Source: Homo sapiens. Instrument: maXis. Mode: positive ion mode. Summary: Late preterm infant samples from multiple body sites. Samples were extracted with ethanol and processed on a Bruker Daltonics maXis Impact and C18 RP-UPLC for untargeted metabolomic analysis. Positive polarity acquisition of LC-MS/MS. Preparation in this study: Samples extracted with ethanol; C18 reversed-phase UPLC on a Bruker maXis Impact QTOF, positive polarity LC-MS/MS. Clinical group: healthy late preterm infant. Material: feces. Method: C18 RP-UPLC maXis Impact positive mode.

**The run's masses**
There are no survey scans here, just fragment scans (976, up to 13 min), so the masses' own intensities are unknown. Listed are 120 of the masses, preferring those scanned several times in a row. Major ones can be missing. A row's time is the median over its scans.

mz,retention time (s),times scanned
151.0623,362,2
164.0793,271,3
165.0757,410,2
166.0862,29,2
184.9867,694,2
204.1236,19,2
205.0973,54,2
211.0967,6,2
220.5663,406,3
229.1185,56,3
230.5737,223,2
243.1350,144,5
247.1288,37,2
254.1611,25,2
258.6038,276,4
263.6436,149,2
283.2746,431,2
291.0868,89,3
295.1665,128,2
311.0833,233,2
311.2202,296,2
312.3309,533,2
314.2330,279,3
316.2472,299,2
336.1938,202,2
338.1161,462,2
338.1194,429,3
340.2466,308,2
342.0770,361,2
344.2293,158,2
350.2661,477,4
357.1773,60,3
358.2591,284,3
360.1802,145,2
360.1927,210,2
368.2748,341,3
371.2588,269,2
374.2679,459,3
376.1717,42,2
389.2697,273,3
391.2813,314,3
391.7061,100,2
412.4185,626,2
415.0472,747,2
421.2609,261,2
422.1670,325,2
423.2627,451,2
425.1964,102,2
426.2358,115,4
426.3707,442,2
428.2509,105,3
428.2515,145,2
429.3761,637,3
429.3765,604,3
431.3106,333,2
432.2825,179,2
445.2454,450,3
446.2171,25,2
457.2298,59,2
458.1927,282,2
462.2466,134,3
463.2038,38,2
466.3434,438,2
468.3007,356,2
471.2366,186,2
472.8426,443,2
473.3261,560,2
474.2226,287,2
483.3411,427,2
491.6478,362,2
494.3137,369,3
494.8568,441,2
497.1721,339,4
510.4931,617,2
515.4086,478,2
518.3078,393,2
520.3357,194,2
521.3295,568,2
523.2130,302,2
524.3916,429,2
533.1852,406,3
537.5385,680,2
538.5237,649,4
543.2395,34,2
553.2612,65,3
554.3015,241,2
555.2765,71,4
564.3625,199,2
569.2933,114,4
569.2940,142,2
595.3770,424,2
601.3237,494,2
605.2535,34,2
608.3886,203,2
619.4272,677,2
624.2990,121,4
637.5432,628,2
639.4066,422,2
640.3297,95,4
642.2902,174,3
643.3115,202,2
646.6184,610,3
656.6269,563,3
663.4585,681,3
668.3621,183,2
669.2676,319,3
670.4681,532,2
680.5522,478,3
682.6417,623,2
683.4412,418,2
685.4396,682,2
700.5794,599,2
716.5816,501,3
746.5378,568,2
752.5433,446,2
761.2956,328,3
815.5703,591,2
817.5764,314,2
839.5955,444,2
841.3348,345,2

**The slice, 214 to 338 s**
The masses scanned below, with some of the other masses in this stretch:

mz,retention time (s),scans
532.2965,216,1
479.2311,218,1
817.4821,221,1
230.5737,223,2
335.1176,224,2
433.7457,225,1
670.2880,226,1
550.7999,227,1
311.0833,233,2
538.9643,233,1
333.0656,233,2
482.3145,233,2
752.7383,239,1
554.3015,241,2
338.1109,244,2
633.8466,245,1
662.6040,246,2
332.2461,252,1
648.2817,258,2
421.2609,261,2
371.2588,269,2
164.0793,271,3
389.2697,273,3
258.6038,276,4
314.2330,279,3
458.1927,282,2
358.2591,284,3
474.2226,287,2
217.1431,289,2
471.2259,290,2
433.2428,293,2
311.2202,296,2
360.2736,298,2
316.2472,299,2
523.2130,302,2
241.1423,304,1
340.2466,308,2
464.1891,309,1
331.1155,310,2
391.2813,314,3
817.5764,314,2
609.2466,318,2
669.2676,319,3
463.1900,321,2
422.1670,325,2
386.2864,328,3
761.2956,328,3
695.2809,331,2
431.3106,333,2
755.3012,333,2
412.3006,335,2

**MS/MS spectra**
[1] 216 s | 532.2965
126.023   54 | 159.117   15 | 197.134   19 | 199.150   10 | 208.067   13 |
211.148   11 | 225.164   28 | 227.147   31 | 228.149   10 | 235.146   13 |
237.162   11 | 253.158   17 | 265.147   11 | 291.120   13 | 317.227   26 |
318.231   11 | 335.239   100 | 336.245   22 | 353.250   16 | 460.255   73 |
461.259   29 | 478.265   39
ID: Mass differences fit 3 H2O to 478.265. Tentative composition C26H46NO8S+. Estimated probability 0.59.

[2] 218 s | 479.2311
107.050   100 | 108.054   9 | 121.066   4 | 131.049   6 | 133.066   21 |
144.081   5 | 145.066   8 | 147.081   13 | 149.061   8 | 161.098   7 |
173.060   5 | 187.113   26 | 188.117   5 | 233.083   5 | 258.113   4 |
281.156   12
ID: [M+H]+ of C25H34O9; a weak lead is OCC1OC(OC(CCc2ccc(O)cc2)CC(O)CCc2ccc(O)cc2)C(O)C(O)C1O or something close to it. Estimated probability 0.58.

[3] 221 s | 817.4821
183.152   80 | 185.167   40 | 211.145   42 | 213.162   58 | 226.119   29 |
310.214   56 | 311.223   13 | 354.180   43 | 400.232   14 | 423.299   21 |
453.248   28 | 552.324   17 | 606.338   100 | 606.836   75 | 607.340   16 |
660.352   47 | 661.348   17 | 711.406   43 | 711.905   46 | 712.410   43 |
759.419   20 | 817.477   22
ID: No confident formula. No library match.

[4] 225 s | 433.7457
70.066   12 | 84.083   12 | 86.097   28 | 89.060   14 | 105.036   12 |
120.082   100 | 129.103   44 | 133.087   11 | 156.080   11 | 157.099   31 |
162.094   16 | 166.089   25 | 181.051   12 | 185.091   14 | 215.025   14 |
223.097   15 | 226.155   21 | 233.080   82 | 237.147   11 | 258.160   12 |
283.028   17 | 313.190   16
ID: Fragments with one fitting formula: 89.060 C4H9O2+, 86.097 C5H12N+, 84.083 C5H10N+, 70.066 C4H8N+. Commonly read as 86.097 (leucine or isoleucine immonium), though other structures fit. No confident formula. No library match.

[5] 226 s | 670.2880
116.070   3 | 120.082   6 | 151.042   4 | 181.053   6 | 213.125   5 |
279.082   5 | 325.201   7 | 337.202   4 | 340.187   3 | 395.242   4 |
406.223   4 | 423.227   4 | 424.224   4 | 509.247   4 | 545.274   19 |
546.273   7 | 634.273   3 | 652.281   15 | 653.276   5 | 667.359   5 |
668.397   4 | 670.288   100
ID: Mass differences fit H2O to 652.281, 2 H2O to 634.273. Fragments with one fitting formula: 116.070 C5H10NO2+. Formula candidates: C28H49NO15P+ 0.81. The first would be C28H48NO15P as [M+H]+. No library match.

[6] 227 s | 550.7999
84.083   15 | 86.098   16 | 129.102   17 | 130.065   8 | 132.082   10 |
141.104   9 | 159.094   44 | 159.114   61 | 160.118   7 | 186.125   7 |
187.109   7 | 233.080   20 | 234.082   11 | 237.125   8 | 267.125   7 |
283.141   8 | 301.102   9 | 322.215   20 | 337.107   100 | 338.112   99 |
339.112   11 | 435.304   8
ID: Fragments with one fitting formula: 141.104 C7H13N2O+, 86.098 C5H12N+, 84.083 C5H10N+. Commonly read as 86.098 (leucine or isoleucine immonium), though other structures fit. No confident formula. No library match.

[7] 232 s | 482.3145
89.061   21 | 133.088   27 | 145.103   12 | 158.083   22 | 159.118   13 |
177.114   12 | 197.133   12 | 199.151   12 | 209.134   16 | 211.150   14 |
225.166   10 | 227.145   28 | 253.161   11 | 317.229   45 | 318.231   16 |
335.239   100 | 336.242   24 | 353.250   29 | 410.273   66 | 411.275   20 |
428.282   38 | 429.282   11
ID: C26H44NO7+; most likely C26H43NO7 as [M+H]+. No structure assigned. Estimated probability 0.97.
Ranked candidates for C26H43NO7 [M+H]+: 0.06 CC(CCC(=O)NCC(=O)O)C1CCC2C3C(O)CC4C(O)C(O)CCC4(C)C3CC(O)C12C; 0.05 CC(CCC(=O)NCC(=O)O)C1CCC2C3C(O)C(O)C4CC(O)CCC4(C)C3CC(O)C12C (in silico); 0.03 CC(CCC(=O)NCC(=O)O)C1CCC2C3C(O)CC4CC(O)CC(O)C4(C)C3CC(O)C12C (in silico); 0.86 none of these

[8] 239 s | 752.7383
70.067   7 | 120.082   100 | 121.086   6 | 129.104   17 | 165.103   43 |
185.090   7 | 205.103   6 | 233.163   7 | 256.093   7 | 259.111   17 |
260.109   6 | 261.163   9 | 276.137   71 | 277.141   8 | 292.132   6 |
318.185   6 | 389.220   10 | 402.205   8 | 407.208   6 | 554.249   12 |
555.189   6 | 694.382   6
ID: Fragments with one fitting formula: 129.104 C6H13N2O+, 70.067 C4H8N+. No confident formula. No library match.

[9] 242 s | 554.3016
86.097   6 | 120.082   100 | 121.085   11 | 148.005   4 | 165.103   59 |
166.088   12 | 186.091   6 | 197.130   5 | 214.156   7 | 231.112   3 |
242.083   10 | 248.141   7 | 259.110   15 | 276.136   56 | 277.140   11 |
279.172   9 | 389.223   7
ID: C29H40N5O6+; most likely C29H39N5O6 as [M+H]+. No structure assigned. Estimated probability 0.98.
Ranked candidates for C29H39N5O6 [M+H]+: 0.11 CC(C)CC(NC(=O)C(CCC(N)=O)NC(=O)C(N)Cc1ccccc1)C(=O)NC(Cc1ccccc1)C(=O)O (in silico); 0.06 CCC(C)C(NC(=O)C(CCC(N)=O)NC(=O)C(N)Cc1ccccc1)C(=O)NC(Cc1ccccc1)C(=O)O (in silico); 0.83 none of these

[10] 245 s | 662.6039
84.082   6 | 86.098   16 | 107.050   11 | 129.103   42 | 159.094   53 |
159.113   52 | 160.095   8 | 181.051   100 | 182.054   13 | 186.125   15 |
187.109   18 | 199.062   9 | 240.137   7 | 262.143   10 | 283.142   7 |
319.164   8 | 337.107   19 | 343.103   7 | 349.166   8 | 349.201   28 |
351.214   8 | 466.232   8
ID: Fragments with one fitting formula: 86.098 C5H12N+, 84.082 C5H10N+. Commonly read as 86.098 (leucine or isoleucine immonium), though other structures fit. No confident formula. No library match.

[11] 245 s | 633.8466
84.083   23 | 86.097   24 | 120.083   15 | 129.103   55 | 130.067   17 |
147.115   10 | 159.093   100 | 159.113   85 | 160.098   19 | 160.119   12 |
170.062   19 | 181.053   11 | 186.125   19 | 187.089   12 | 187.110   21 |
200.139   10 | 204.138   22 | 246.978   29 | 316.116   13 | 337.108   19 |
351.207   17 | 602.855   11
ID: Fragments with one fitting formula: 86.097 C5H12N+, 84.083 C5H10N+. Commonly read as 86.097 (leucine or isoleucine immonium), 84.083 (lysine or pipecolate immonium), though other structures fit. No confident formula. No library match.

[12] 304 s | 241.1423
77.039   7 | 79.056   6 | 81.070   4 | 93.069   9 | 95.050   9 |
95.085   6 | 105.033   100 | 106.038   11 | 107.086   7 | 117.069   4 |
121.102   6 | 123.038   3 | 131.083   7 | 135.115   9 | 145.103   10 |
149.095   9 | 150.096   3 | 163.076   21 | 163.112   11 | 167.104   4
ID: Fragments with one fitting formula: 121.102 C9H13+, 79.056 C6H7+. Formula candidates: C13H21O4+ 0.30. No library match.

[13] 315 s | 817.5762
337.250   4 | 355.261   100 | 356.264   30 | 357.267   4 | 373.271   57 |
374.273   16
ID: C24H40O5, seen as [2M+H]+. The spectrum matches cholic acid, CC(CCC(=O)O)C1CCC2C3C(O)CC4CC(O)CCC4(C)C3CC(O)C12C (MSI level 2). The isomer Cygnocholic acid (CC(CCC(=O)O)C1CC(O)C2C3C(O)CC4CC(O)CCC4(C)C3CCC12C) fits about as well.

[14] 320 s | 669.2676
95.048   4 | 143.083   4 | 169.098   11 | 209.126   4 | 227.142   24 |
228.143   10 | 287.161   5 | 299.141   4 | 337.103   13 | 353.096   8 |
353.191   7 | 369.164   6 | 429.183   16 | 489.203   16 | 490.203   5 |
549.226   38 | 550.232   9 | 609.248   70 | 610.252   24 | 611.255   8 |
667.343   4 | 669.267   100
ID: Mass differences fit C2H4O2 to 609.248, C6H12O6 to 489.203. Tentative composition C30H46NaO15+. This scan alone may not settle the call. Estimated probability 0.68.

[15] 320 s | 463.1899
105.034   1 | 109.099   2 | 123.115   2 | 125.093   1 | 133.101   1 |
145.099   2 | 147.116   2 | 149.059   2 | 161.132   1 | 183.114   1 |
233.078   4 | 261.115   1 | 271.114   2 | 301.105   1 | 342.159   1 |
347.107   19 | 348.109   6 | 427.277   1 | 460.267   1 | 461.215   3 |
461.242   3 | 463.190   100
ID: Tentative composition C22H32NaO9+. This scan alone may not settle the call.

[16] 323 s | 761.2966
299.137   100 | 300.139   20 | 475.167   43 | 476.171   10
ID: [M+H]+ of C39H44N4O12; a weak lead is Bilirubin glucuronide, C=CC1=C(C)C(=Cc2[nH]c(Cc3[nH]c(C=C4NC(=O)C(C)=C4C=C)c(C)c3CCC(=O)O)c(CCC(=O)OC3OC(C(=O)O)C(O)C(O)C3O)c2C)NC1=O or something close to it. Estimated probability 0.53.
Ranked candidates for C39H44N4O12 [M+H]+: 0.23 Bilirubin glucuronide, C=CC1=C(C)C(=Cc2[nH]c(Cc3[nH]c(C=C4NC(=O)C(C)=C4C=C)c(C)c3CCC(=O)O)c(CCC(=O)OC3OC(C(=O)O)C(O)C(O)C3O)c2C)NC1=O; 0.21 mono(glucosyluronic acid)bilirubin, C=CC1=C(C)C(=Cc2[nH]c(Cc3[nH]c(C=C4NC(=O)C(C)=C4C=C)c(C)c3CCC(=O)OC3OC(C(=O)O)C(O)C(O)C3O)c(CCC(=O)O)c2C)NC1=O; 0.03 C=CC1=C(C)C(=Cc2[nH]c(Cc3[nH]c(C=C4NC(=O)C(C)=C4C=C)c(C)c3CCC(=O)O)c(CCC(=O)OC3C(O)C(O)OC(C(=O)O)C3O)c2C)NC1=O; 0.03 C=CC1=C(C)C(=Cc2[nH]c(Cc3[nH]c(C=C4NC(=O)C(C)=C4C=C)c(C)c3CCC(=O)O)c(CCC(=O)OC3C(O)OC(C(=O)O)C(O)C3O)c2C)NC1=O; 0.50 none of these

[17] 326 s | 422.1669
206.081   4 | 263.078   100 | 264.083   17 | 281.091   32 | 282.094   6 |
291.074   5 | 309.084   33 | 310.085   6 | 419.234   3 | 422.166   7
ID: C23H24N3O5+; most likely C23H23N3O5 as [M+H]+. No structure assigned. This scan alone may not settle the call. Estimated probability 0.82.
Ranked candidates for C23H23N3O5 [M+H]+: 0.09 CC(C)CC(NC(=O)c1cc2c([nH]c3ccccc32)c(-c2ccc(CO)o2)n1)C(=O)O (in silico); 0.07 CCC(C)C(NC(=O)c1cc2c([nH]c3ccccc32)c(-c2ccc(CO)o2)n1)C(=O)O (in silico); 0.84 none of these

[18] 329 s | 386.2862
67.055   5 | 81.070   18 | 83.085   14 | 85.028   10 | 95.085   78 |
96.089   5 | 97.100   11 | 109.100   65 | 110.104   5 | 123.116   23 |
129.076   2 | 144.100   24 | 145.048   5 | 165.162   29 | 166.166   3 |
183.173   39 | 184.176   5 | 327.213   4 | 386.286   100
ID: Fragments with one fitting formula: 97.100 C7H13+, 83.085 C6H11+. No confident formula. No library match.

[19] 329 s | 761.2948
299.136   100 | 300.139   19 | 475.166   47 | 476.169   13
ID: [M+H]+ of C39H44N4O12; a weak lead is Bilirubin glucuronide, C=CC1=C(C)C(=Cc2[nH]c(Cc3[nH]c(C=C4NC(=O)C(C)=C4C=C)c(C)c3CCC(=O)O)c(CCC(=O)OC3OC(C(=O)O)C(O)C(O)C3O)c2C)NC1=O or something close to it. Estimated probability 0.53.
Ranked candidates for C39H44N4O12 [M+H]+: 0.23 Bilirubin glucuronide, C=CC1=C(C)C(=Cc2[nH]c(Cc3[nH]c(C=C4NC(=O)C(C)=C4C=C)c(C)c3CCC(=O)O)c(CCC(=O)OC3OC(C(=O)O)C(O)C(O)C3O)c2C)NC1=O; 0.21 mono(glucosyluronic acid)bilirubin, C=CC1=C(C)C(=Cc2[nH]c(Cc3[nH]c(C=C4NC(=O)C(C)=C4C=C)c(C)c3CCC(=O)OC3OC(C(=O)O)C(O)C(O)C3O)c(CCC(=O)O)c2C)NC1=O; 0.03 C=CC1=C(C)C(=Cc2[nH]c(Cc3[nH]c(C=C4NC(=O)C(C)=C4C=C)c(C)c3CCC(=O)O)c(CCC(=O)OC3C(O)C(O)OC(C(=O)O)C3O)c2C)NC1=O; 0.03 C=CC1=C(C)C(=Cc2[nH]c(Cc3[nH]c(C=C4NC(=O)C(C)=C4C=C)c(C)c3CCC(=O)O)c(CCC(=O)OC3C(O)OC(C(=O)O)C(O)C3O)c2C)NC1=O; 0.50 none of these

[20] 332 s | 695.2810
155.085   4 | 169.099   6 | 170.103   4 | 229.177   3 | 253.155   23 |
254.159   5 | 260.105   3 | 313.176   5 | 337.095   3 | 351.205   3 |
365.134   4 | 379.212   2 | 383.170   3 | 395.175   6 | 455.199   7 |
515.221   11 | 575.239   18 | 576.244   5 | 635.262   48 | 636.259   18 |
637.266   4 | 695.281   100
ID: Mass differences fit C2H4O2 to 635.262, C6H12O6 to 515.221. No confident formula. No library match.

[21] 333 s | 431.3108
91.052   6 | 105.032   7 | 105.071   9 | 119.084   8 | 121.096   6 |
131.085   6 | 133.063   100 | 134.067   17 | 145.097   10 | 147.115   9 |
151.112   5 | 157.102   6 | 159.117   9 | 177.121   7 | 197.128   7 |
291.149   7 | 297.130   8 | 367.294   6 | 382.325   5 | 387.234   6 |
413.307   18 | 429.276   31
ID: Tentative composition C27H43O4+. This scan alone may not settle the call. Estimated probability 0.85.

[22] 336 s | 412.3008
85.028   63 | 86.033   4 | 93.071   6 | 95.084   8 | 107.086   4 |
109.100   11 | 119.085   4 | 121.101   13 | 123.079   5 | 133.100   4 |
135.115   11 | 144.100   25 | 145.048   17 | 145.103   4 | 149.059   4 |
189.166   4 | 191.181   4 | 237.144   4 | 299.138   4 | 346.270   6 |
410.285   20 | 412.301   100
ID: Tentative composition C23H40NO5+. What was isolated is the M+2 isotope of that ion. Estimated probability 0.57.

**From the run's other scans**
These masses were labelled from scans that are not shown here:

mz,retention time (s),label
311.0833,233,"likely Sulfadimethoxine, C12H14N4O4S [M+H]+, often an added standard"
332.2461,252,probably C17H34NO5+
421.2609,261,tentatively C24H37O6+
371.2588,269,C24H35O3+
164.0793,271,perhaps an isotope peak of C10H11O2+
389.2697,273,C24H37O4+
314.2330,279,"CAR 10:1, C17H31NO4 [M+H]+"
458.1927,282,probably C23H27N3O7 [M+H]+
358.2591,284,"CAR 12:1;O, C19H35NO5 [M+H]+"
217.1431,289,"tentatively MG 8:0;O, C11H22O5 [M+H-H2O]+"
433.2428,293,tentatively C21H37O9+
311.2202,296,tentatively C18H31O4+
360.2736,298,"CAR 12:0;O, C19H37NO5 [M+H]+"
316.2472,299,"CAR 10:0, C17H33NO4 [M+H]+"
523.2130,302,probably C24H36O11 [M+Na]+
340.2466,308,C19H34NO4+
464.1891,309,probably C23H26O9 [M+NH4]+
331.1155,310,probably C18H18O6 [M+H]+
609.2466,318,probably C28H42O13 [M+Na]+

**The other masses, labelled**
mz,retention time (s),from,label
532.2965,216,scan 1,tentatively C26H46NO8S+
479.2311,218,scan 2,"tentatively OCC1OC(OC(CCc2ccc(O)cc2)CC(O)CCc2ccc(O)cc2)C(O)C(O)C1O or an isomer, C25H34O9 [M+H]+"
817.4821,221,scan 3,unknown
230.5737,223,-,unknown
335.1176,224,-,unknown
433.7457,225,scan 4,unknown
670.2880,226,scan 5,unknown
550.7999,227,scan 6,unknown
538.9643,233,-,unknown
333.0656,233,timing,"probably [M+Na]+ of the molecule that gives 311.0833 (likely Sulfadimethoxine), often an added standard"
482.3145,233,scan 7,probably C26H43NO7 [M+H]+
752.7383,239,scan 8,unknown
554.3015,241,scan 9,probably C29H39N5O6 [M+H]+
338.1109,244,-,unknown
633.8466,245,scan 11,unknown
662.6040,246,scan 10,unknown
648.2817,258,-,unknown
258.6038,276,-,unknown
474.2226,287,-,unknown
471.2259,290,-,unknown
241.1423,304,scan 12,unknown
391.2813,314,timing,probably [M+H-H2O]+ of the molecule that gives 817.5764 (putatively cholic acid or an isomer)
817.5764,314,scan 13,"putatively cholic acid or an isomer, C24H40O5 [2M+H]+"
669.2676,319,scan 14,tentatively C30H46NaO15+
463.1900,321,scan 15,tentatively C22H32NaO9+
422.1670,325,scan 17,probably C23H23N3O5 [M+H]+
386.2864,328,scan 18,unknown
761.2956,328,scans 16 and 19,"tentatively Bilirubin glucuronide or an isomer, C39H44N4O12 [M+H]+"
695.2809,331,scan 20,unknown
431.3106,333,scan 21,tentatively C27H43O4+
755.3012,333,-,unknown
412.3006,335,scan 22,perhaps an isotope peak of C23H40NO5+

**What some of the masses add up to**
- At 233 s, 2 masses probably come from one molecule, likely Sulfadimethoxine (C12H14N4O4S), often an added standard: 311.0833 [M+H]+ and 333.0656 [M+Na]+.
- At 314 s, 2 masses probably come from one molecule, putatively cholic acid or an isomer (C24H40O5): 817.5764 [2M+H]+ and 391.2813 [M+H-H2O]+.